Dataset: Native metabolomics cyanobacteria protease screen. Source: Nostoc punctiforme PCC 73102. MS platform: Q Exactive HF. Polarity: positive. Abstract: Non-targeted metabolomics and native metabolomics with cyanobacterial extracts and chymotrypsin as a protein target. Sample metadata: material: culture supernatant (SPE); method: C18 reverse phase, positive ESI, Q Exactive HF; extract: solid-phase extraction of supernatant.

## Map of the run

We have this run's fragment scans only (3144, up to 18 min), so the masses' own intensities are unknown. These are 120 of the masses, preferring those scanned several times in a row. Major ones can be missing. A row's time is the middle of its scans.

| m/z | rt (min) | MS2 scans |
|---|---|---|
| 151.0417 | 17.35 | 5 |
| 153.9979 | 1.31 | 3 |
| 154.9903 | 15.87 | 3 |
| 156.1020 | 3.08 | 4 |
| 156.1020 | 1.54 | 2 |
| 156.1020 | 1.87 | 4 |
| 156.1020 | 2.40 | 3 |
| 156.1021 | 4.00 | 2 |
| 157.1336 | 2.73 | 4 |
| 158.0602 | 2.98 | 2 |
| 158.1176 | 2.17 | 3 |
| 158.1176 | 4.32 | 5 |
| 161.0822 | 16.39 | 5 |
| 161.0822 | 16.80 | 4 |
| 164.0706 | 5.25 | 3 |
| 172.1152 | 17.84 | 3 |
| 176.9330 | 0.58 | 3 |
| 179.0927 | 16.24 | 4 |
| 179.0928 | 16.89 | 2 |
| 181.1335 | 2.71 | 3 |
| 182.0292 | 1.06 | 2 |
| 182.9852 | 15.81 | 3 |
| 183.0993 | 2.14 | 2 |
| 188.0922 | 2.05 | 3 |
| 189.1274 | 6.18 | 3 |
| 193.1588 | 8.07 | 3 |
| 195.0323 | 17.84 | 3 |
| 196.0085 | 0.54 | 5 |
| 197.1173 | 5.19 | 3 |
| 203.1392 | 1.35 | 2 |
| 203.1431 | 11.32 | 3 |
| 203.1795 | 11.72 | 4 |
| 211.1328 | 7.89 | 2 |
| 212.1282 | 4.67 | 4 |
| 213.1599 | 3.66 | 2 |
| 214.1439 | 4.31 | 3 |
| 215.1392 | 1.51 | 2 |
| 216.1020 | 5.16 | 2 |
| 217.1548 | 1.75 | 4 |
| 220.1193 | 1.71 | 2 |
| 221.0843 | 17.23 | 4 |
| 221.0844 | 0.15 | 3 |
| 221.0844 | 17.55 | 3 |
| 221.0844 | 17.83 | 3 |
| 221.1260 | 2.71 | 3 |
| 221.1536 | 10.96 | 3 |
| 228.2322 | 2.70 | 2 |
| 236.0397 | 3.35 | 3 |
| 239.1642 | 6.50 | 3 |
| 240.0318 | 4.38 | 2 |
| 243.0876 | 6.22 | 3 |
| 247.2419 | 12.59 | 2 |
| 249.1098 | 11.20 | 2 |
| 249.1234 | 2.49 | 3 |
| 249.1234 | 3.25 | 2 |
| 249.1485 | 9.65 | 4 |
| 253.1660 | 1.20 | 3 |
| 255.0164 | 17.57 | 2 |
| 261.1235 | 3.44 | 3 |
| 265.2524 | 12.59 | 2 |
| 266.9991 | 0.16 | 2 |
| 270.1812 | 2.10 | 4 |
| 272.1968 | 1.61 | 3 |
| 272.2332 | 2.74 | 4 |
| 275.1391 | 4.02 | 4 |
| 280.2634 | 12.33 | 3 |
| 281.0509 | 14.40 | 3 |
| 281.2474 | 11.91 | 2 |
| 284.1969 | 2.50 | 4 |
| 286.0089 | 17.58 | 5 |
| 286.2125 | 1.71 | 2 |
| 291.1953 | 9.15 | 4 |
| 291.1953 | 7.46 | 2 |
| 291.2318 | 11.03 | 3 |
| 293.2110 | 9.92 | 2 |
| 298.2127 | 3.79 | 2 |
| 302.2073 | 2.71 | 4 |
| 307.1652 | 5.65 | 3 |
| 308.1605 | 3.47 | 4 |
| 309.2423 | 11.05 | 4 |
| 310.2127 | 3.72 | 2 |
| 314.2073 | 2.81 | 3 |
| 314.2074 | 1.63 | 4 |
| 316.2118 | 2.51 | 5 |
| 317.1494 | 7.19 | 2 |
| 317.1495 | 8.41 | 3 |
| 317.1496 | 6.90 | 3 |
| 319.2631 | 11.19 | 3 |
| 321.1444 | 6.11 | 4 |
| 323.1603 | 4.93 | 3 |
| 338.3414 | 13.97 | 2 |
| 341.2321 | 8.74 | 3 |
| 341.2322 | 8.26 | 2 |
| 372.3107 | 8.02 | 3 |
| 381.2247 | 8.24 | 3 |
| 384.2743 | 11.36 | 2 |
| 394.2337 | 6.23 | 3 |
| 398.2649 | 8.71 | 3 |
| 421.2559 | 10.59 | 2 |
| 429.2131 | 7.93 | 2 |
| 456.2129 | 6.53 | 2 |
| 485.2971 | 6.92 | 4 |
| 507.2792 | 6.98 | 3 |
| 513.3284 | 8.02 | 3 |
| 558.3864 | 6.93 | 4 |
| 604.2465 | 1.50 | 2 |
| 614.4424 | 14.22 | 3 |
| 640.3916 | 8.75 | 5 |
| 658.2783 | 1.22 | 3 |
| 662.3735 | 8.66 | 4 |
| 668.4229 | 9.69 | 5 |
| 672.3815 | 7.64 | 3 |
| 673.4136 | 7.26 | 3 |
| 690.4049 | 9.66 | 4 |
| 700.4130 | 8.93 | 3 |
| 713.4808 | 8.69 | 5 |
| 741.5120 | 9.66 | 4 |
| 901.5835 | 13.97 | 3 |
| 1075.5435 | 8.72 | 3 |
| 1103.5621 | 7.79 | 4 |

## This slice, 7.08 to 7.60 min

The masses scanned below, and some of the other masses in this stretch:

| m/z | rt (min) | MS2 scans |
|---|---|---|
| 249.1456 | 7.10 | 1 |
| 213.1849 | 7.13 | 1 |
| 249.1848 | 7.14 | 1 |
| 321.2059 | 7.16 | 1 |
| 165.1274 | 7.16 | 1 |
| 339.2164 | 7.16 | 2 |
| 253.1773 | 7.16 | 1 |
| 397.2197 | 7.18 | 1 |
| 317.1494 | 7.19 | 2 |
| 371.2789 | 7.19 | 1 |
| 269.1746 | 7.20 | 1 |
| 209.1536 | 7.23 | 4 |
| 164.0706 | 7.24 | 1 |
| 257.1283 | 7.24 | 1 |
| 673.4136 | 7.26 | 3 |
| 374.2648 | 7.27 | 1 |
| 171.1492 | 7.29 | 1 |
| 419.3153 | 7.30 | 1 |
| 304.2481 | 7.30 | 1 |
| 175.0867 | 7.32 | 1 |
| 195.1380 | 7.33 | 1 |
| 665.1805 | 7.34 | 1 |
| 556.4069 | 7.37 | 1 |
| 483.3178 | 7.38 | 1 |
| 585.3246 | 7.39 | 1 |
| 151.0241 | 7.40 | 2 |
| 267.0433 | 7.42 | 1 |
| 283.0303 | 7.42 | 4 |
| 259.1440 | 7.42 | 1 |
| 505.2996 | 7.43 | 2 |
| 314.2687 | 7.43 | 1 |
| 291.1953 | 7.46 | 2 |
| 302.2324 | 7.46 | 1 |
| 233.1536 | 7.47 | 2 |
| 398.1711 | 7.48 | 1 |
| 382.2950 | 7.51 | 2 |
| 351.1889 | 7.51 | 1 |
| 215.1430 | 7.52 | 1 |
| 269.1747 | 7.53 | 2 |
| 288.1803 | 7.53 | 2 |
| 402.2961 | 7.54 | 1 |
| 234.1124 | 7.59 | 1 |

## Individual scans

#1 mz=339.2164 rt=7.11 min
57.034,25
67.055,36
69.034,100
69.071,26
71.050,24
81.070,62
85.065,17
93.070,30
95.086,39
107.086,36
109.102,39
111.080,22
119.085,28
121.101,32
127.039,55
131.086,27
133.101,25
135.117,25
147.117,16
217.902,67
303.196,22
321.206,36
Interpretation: Ion C19H31O5+, likely [M+H]+ of C19H30O5; structure open. (p = 0.72).
Fragment ions: 303.196 C19H27O3+ | 147.117 C11H15+ | 135.117 C10H15+ | 133.101 C10H13+ | 131.086 C10H11+ | 127.039 C6H7O3+ | 121.101 C9H13+ | 119.085 C9H11+ | 111.080 C7H11O+ | 109.102 C8H13+ | 107.086 C8H11+ | 95.086 C7H11+ | 93.070 C7H9+ | 85.065 C5H9O+ | 81.070 C6H9+ | 71.050 C4H7O+ | 69.071 C5H9+ | 69.034 C4H5O+ | 67.055 C5H7+ | 57.034 C3H5O+

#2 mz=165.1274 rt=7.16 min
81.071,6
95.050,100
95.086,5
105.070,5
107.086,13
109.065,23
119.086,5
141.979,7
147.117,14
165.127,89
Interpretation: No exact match. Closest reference: Cashmeran, CC1C(C)(C)C2=C(C(=O)CCC2)C1(C)C ([M+H]+ 207.1743), shifted by -42.0470 (-C3H6). 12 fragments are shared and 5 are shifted. Ion C11H17O+, neutral C11H16O. The scaffold is a hypothesis.
Fragment ions: 165.127 C11H17O+ precursor | 147.117 C11H15+ | 119.086 C9H11+ | 109.065 C7H9O+ | 107.086 C8H11+ | 105.070 C8H9+ | 95.086 C7H11+ | 95.050 C6H7O+ | 81.071 C6H9+

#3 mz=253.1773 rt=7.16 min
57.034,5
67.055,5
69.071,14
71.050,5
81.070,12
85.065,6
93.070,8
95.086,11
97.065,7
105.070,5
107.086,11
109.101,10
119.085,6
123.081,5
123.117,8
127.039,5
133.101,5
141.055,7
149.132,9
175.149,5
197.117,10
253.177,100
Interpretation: Low-mass fragments fit 85.065 C5H9O+, 71.050 C4H7O+, 69.071 C5H9+, 57.034 C3H5O+. Ranked ion formulas (unconfirmed): C13H26NaO3+, score 0.17.

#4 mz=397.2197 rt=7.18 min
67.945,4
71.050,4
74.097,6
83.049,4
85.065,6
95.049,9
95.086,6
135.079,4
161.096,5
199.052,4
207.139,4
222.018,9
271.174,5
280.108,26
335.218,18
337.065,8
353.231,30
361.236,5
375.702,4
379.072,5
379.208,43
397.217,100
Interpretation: Precursor loses CO2 to 353.231. Low-mass fragments fit 95.086 C7H11+, 95.049 C6H7O+, 85.065 C5H9O+, 83.049 C5H7O+, 74.097 C4H12N+, 71.050 C4H7O+.

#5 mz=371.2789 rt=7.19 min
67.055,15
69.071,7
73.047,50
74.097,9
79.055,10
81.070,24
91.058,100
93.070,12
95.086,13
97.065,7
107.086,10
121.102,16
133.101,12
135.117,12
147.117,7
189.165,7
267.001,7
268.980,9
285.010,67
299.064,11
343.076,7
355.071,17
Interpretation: Likely siloxane background ion. (p = 0.95)

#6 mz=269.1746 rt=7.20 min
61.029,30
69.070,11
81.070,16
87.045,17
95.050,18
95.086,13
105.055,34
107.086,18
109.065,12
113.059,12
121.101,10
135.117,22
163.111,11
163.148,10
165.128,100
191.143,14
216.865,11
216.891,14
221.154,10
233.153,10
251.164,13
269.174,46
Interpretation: The ion is C15H25O4+. (p = 1.00).
Fragment ions: 269.174 C15H25O4+ precursor | 221.154 C14H21O2+ | 191.143 C13H19O+ | 165.128 C11H17O+ | 163.148 C12H19+ | 163.111 C11H15O+ | 135.117 C10H15+ | 121.101 C9H13+ | 113.059 C6H9O2+ | 109.065 C7H9O+ | 107.086 C8H11+ | 105.055 C4H9O3+ | 95.086 C7H11+ | 95.050 C6H7O+ | 87.045 C4H7O2+ | 81.070 C6H9+ | 69.070 C5H9+ | 61.029 C2H5O2+

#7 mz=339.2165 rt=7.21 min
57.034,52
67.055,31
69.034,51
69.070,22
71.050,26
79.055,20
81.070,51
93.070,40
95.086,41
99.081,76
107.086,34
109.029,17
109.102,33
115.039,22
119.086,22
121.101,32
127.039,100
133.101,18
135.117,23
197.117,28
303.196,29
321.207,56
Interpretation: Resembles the [M+H-H2O]+ spectrum of FA 18:3;O2 (m/z 293.2111); the precursor differs by +CH2O2. (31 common, 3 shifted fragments) Ion formula C19H31O5+. The scaffold is a hypothesis.
Fragment ions: 321.207 C19H29O4+ | 197.117 C11H17O3+ | 135.117 C10H15+ | 133.101 C10H13+ | 127.039 C6H7O3+ | 121.101 C9H13+ | 119.086 C9H11+ | 115.039 C5H7O3+ | 109.102 C8H13+ | 107.086 C8H11+ | 95.086 C7H11+ | 93.070 C7H9+ | 81.070 C6H9+ | 79.055 C6H7+ | 71.050 C4H7O+ | 69.070 C5H9+ | 69.034 C4H5O+ | 67.055 C5H7+ | 57.034 C3H5O+

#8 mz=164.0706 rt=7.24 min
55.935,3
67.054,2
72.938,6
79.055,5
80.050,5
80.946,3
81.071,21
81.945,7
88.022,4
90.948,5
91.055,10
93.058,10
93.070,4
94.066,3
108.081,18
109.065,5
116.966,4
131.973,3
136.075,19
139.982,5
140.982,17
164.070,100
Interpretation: The ion is C9H10NO2+. (p = 0.99).
Fragment ions: 164.070 C9H10NO2+ precursor | 136.075 C8H10NO+ | 109.065 C7H9O+ | 108.081 C7H10N+ | 94.066 C6H8N+ | 93.070 C7H9+ | 93.058 C6H7N+• | 91.055 C7H7+ | 81.071 C6H9+ | 80.050 C5H6N+ | 79.055 C6H7+ | 67.054 C5H7+

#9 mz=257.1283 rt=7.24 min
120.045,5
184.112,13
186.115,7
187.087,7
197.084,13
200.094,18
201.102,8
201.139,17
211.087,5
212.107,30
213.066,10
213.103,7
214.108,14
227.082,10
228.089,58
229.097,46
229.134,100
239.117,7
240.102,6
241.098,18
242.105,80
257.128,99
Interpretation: The ion is C15H17N2O2+. May be an in-source fragment. (p = 1.00).
Fragment ions: 257.128 C15H17N2O2+ precursor | 242.105 C14H14N2O2+• | 241.098 C14H13N2O2+ | 240.102 C15H14NO2+ | 229.134 C14H17N2O+ | 229.097 C13H13N2O2+ | 228.089 C13H12N2O2+• | 227.082 C13H11N2O2+ | 213.103 C13H13N2O+ | 213.066 C12H9N2O2+ | 212.107 C14H14NO+ | 211.087 C13H11N2O+ | 201.139 C13H17N2+ | 201.102 C12H13N2O+ | 200.094 C12H12N2O+• | 197.084 C13H11NO+• | 187.087 C11H11N2O+ | 184.112 C13H14N+ | 120.045 C7H6NO+

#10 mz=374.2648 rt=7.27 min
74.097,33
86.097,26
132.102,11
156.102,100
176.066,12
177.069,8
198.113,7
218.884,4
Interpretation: Low-mass fragments fit 156.102 C8H14NO2+, 132.102 C6H14NO2+, 86.097 C5H12N+, 74.097 C4H12N+. Often a marker: 86.097 (leucine or isoleucine immonium); isomers are possible. Ranked ion formulas (unconfirmed): C18H36N3O5+, score 0.44.

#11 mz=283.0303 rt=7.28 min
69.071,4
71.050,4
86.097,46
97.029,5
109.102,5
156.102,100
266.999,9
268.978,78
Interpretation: Likely inorganic or metal-containing ion. This scan alone may not settle the call. (p = 0.78)

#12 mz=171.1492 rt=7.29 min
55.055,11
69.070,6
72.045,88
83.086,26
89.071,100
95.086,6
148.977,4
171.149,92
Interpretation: Ion C9H19N2O+, likely [M+H]+ of C9H18N2O; structure open. (p = 0.90).
Fragment ions: 171.149 C9H19N2O+ precursor | 95.086 C7H11+ | 89.071 C3H9N2O+ | 83.086 C6H11+ | 72.045 C3H6NO+ | 69.070 C5H9+ | 55.055 C4H7+
Possible structures for C9H18N2O [M+H]+ (probability): 3-Cyclohexyl-1,1-dimethylurea, CN(C)C(=O)NC1CCCCC1, p=28% | not listed, p=72%

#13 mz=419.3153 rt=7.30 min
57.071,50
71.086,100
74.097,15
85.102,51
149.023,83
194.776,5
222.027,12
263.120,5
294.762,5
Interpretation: Low-mass fragments fit 149.023 C8H5O3+, 85.102 C6H13+, 71.086 C5H11+. Often a marker: 149.023 (phthalate); isomers are possible.

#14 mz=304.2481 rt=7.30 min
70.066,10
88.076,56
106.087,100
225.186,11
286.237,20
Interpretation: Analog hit: a known compound | O=C(CCCCCCCCCO)N(CCO)CCO | [M+H]+ | delta +28.0313 | +C2H4. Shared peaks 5, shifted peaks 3. Formula C16H33NO4, [M+H]+. Most simply C2H4 more (chain two carbons longer, or two methyls), position undetermined. Treat the relationship as a lead only.
Fragment ions: 106.087 C4H12NO2+ | 88.076 C4H10NO+ | 70.066 C4H8N+

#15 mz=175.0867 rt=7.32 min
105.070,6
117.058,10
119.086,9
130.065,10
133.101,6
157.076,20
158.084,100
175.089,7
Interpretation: Ion C10H11N2O+, likely [M+H]+ of C10H10N2O; structure open. (p = 0.91).
Fragment ions: 175.089 C10H11N2O+ precursor | 158.084 C10H10N2+• | 157.076 C10H9N2+ | 130.065 C9H8N+ | 119.086 C9H11+ | 105.070 C8H9+
Possible structures for C10H10N2O [M+H]+ (probability): (NE)-N-[2-(1H-indol-3-yl)ethylidene]hydroxylamine, ON=CCc1c[nH]c2ccccc12, p=45% | not listed, p=55%

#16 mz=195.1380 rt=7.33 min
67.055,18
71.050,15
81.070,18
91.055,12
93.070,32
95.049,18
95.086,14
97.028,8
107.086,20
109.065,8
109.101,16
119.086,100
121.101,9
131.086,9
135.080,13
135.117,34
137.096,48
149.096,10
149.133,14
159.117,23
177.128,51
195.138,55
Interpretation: The ion is C12H19O2+. (p = 1.00).
Fragment ions: 195.138 C12H19O2+ precursor | 177.128 C12H17O+ | 159.117 C12H15+ | 149.133 C11H17+ | 149.096 C10H13O+ | 137.096 C9H13O+ | 135.117 C10H15+ | 135.080 C9H11O+ | 131.086 C10H11+ | 121.101 C9H13+ | 119.086 C9H11+ | 109.101 C8H13+ | 109.065 C7H9O+ | 107.086 C8H11+ | 97.028 C5H5O2+ | 95.086 C7H11+ | 95.049 C6H7O+ | 93.070 C7H9+ | 91.055 C7H7+ | 81.070 C6H9+ | 71.050 C4H7O+ | 67.055 C5H7+

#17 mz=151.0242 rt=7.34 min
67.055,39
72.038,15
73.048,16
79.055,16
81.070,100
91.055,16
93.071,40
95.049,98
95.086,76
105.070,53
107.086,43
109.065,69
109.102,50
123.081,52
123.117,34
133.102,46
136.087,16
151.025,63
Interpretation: Unassigned.

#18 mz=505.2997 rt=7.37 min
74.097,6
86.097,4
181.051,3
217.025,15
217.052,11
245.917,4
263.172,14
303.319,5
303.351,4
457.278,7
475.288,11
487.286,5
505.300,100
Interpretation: Low-mass fragments fit 86.097 C5H12N+, 74.097 C4H12N+. Often a marker: 86.097 (leucine or isoleucine immonium); isomers are possible.

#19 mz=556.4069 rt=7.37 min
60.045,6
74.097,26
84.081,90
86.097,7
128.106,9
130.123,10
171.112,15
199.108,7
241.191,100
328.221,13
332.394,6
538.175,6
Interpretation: Low-mass fragments fit 130.123 C7H16NO+, 86.097 C5H12N+, 84.081 C5H10N+, 74.097 C4H12N+, 60.045 C2H6NO+. Often a marker: 84.081 (lysine or pipecolate immonium); isomers are possible.

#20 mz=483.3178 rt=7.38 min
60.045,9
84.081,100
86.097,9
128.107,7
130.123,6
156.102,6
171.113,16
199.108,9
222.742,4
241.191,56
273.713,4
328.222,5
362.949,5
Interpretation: Low-mass fragments fit 171.113 C8H15N2O2+, 156.102 C8H14NO2+, 130.123 C7H16NO+, 128.107 C7H14NO+, 86.097 C5H12N+, 84.081 C5H10N+. Often a marker: 84.081 (lysine or pipecolate immonium); isomers are possible. Ranked ion formulas (unconfirmed): C24H43N4O6+, score 0.30.

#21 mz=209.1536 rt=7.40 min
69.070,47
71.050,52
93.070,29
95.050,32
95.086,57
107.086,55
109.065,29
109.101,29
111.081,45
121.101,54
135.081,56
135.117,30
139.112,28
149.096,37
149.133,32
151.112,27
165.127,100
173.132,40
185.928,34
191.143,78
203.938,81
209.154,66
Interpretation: Ion C13H21O2+, likely [M+H]+ of C13H20O2; structure open. (p = 0.79).
Fragment ions: 209.154 C13H21O2+ precursor | 191.143 C13H19O+ | 173.132 C13H17+ | 165.127 C11H17O+ | 151.112 C10H15O+ | 149.133 C11H17+ | 149.096 C10H13O+ | 139.112 C9H15O+ | 135.117 C10H15+ | 135.081 C9H11O+ | 121.101 C9H13+ | 111.081 C7H11O+ | 109.101 C8H13+ | 109.065 C7H9O+ | 107.086 C8H11+ | 95.086 C7H11+ | 95.050 C6H7O+ | 93.070 C7H9+ | 71.050 C4H7O+ | 69.070 C5H9+

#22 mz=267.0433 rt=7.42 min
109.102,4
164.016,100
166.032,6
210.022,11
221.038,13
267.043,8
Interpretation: Ion C11H11N2O4S+, likely [M+H]+ of C11H10N2O4S; structure open. (p = 0.97). Likely class: Carboxylic acids and derivatives.
Fragment ions: 267.043 C11H11N2O4S+ precursor | 221.038 C10H9N2O2S+ | 210.022 C9H8NO3S+ | 166.032 C8H8NOS+ | 164.016 C8H6NOS+

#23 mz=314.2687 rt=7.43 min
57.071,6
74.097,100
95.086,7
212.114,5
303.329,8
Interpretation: Ion C18H36NO3+, likely [M+H]+ of C18H35NO3; structure open. (p = 0.80).
Fragment ions: 95.086 C7H11+ | 74.097 C4H12N+ | 57.071 C4H9+

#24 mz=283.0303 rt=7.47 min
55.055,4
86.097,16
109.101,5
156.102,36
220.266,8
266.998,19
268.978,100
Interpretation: Likely inorganic or metal-containing ion. This scan alone may not settle the call. (p = 0.78)

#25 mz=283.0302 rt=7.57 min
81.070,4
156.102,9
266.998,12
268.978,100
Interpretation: Likely inorganic or metal-containing ion. This scan alone may not settle the call. (p = 0.78)

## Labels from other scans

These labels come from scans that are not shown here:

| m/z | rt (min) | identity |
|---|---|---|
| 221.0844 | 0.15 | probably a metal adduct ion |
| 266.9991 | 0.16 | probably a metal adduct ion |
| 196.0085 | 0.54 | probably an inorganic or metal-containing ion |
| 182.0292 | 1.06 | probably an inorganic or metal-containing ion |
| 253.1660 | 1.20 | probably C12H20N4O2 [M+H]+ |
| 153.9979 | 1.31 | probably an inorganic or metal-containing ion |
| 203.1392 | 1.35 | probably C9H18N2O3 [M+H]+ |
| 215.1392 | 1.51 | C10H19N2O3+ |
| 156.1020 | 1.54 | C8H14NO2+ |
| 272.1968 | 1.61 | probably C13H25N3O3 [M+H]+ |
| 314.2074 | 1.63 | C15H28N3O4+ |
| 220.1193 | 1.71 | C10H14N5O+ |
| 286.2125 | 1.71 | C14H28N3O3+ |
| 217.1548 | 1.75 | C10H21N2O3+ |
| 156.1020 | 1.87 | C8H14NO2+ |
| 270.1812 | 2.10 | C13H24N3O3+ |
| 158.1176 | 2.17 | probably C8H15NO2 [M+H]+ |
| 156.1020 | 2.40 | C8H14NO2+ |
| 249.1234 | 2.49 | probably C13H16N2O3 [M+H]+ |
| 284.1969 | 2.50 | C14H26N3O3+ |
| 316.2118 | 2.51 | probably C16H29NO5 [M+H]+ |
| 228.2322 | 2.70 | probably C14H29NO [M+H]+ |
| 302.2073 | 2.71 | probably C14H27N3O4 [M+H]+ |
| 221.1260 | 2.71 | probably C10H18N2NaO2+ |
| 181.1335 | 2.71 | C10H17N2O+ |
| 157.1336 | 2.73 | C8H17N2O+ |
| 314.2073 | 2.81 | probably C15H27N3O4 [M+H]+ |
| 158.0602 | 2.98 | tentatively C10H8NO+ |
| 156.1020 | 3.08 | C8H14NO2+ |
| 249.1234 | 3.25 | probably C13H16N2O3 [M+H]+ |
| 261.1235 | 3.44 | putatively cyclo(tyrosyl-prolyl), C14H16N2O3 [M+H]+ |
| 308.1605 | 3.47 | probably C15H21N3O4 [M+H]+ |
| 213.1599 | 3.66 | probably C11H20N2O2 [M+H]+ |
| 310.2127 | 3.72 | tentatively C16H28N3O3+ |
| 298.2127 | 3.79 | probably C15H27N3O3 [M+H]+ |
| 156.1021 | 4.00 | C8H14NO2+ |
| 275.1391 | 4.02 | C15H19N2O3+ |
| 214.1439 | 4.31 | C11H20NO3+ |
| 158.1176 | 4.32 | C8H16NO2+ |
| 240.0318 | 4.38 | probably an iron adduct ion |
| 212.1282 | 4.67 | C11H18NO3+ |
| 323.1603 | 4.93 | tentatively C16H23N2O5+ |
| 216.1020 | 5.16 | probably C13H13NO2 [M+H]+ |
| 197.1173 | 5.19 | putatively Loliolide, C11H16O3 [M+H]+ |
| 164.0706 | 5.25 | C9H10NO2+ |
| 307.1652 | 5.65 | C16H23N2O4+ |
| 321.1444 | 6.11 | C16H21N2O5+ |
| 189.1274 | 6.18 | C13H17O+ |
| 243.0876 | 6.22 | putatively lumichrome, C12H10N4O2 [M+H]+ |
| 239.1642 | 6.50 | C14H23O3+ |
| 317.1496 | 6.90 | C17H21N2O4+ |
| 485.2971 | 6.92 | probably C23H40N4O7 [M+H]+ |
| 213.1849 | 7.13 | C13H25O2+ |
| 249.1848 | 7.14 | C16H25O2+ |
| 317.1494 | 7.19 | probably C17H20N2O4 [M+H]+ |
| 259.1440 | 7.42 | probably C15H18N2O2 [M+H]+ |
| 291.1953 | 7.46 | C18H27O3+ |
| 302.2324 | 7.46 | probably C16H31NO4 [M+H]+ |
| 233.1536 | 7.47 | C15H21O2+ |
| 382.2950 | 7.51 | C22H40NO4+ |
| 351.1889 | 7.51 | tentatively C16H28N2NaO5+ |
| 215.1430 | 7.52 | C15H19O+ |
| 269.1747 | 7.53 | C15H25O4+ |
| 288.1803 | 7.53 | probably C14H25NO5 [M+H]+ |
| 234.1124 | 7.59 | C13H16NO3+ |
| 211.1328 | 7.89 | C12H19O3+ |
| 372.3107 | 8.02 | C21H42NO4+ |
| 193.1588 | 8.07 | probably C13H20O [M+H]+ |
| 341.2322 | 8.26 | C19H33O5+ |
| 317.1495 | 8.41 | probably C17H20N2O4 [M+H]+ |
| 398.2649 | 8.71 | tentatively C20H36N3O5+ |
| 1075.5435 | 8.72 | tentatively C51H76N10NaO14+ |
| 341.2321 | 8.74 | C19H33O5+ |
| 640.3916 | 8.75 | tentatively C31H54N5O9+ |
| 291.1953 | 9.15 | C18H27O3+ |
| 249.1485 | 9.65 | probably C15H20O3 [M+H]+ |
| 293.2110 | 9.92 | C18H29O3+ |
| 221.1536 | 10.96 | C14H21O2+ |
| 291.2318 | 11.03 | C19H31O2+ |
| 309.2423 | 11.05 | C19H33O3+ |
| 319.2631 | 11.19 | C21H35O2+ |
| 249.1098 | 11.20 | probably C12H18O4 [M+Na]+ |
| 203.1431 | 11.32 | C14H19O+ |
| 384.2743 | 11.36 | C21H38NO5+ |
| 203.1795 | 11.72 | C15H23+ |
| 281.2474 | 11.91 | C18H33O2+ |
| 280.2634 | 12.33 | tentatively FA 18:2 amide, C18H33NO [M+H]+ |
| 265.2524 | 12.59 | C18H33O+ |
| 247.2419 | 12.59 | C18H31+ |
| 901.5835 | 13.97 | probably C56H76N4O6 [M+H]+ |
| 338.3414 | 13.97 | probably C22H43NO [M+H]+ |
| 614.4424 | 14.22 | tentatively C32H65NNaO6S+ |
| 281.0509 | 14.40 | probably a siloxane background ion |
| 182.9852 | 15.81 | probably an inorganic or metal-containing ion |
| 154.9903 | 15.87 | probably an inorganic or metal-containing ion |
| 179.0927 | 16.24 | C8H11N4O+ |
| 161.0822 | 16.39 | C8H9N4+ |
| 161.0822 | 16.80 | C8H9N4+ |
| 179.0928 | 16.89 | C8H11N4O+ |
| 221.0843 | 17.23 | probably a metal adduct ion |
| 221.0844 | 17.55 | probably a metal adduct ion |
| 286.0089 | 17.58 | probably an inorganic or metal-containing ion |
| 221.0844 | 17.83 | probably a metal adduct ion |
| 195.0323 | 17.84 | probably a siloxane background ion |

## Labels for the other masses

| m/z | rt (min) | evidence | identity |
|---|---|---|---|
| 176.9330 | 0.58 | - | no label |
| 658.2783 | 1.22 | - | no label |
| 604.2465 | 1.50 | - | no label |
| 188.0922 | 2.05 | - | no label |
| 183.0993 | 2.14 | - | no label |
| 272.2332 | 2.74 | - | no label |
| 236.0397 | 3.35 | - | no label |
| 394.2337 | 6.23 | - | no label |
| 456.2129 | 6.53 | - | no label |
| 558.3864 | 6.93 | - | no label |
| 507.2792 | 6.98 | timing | probably [M+Na]+ of the molecule that gives 485.2971 (C23H40N4O7) |
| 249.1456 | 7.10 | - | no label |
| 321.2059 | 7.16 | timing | probably [M+H-H2O]+ of the molecule that gives 339.2164 (C19H30O5) |
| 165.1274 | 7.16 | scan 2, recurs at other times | probably C11H16O [M+H]+ (perhaps background, or a peak's tail) |
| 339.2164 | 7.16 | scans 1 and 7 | probably C19H30O5 [M+H]+ |
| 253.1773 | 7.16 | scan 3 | no label |
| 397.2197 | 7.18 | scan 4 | no label |
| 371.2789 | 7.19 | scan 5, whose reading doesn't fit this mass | no label |
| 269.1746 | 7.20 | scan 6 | C15H25O4+ |
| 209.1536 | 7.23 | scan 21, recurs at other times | probably C13H20O2 [M+H]+ (perhaps background, or a peak's tail) |
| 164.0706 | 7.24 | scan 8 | C9H10NO2+ |
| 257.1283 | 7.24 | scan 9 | C15H17N2O2+ |
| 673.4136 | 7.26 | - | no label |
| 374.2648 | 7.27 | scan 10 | no label |
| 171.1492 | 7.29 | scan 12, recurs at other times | probably C9H18N2O [M+H]+ (perhaps background, or a peak's tail) |
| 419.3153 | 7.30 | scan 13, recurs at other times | no label (perhaps background, or a peak's tail) |
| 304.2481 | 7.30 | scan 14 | probably C16H33NO4 [M+H]+ |
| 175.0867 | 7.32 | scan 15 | probably C10H10N2O [M+H]+ |
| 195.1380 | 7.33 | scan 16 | C12H19O2+ |
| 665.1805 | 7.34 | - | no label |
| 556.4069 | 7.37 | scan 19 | no label |
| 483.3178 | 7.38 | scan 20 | no label |
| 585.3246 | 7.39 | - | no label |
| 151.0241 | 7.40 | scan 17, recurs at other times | no label (perhaps background, or a peak's tail) |
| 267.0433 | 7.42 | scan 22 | probably C11H10N2O4S [M+H]+ |
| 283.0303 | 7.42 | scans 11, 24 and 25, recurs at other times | probably an inorganic or metal-containing ion (perhaps background, or a peak's tail) |
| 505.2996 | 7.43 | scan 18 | no label |
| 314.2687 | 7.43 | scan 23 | probably C18H35NO3 [M+H]+ |
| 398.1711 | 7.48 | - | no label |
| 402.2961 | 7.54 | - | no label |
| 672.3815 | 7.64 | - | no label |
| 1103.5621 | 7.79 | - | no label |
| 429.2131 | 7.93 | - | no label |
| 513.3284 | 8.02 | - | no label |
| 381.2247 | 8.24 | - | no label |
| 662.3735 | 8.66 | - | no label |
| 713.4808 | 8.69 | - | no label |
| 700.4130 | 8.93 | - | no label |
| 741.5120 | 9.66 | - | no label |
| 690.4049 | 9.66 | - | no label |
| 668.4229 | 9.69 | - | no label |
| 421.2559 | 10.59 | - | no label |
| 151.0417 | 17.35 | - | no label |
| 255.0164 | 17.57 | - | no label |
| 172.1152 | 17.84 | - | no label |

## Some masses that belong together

- At 6.92 min, 2 masses probably come from one molecule, C23H40N4O7: 485.2971 [M+H]+ and 507.2792 [M+Na]+.
- At 7.16 min, 2 masses probably come from one molecule, C19H30O5: 339.2164 [M+H]+ and 321.2059 [M+H-H2O]+.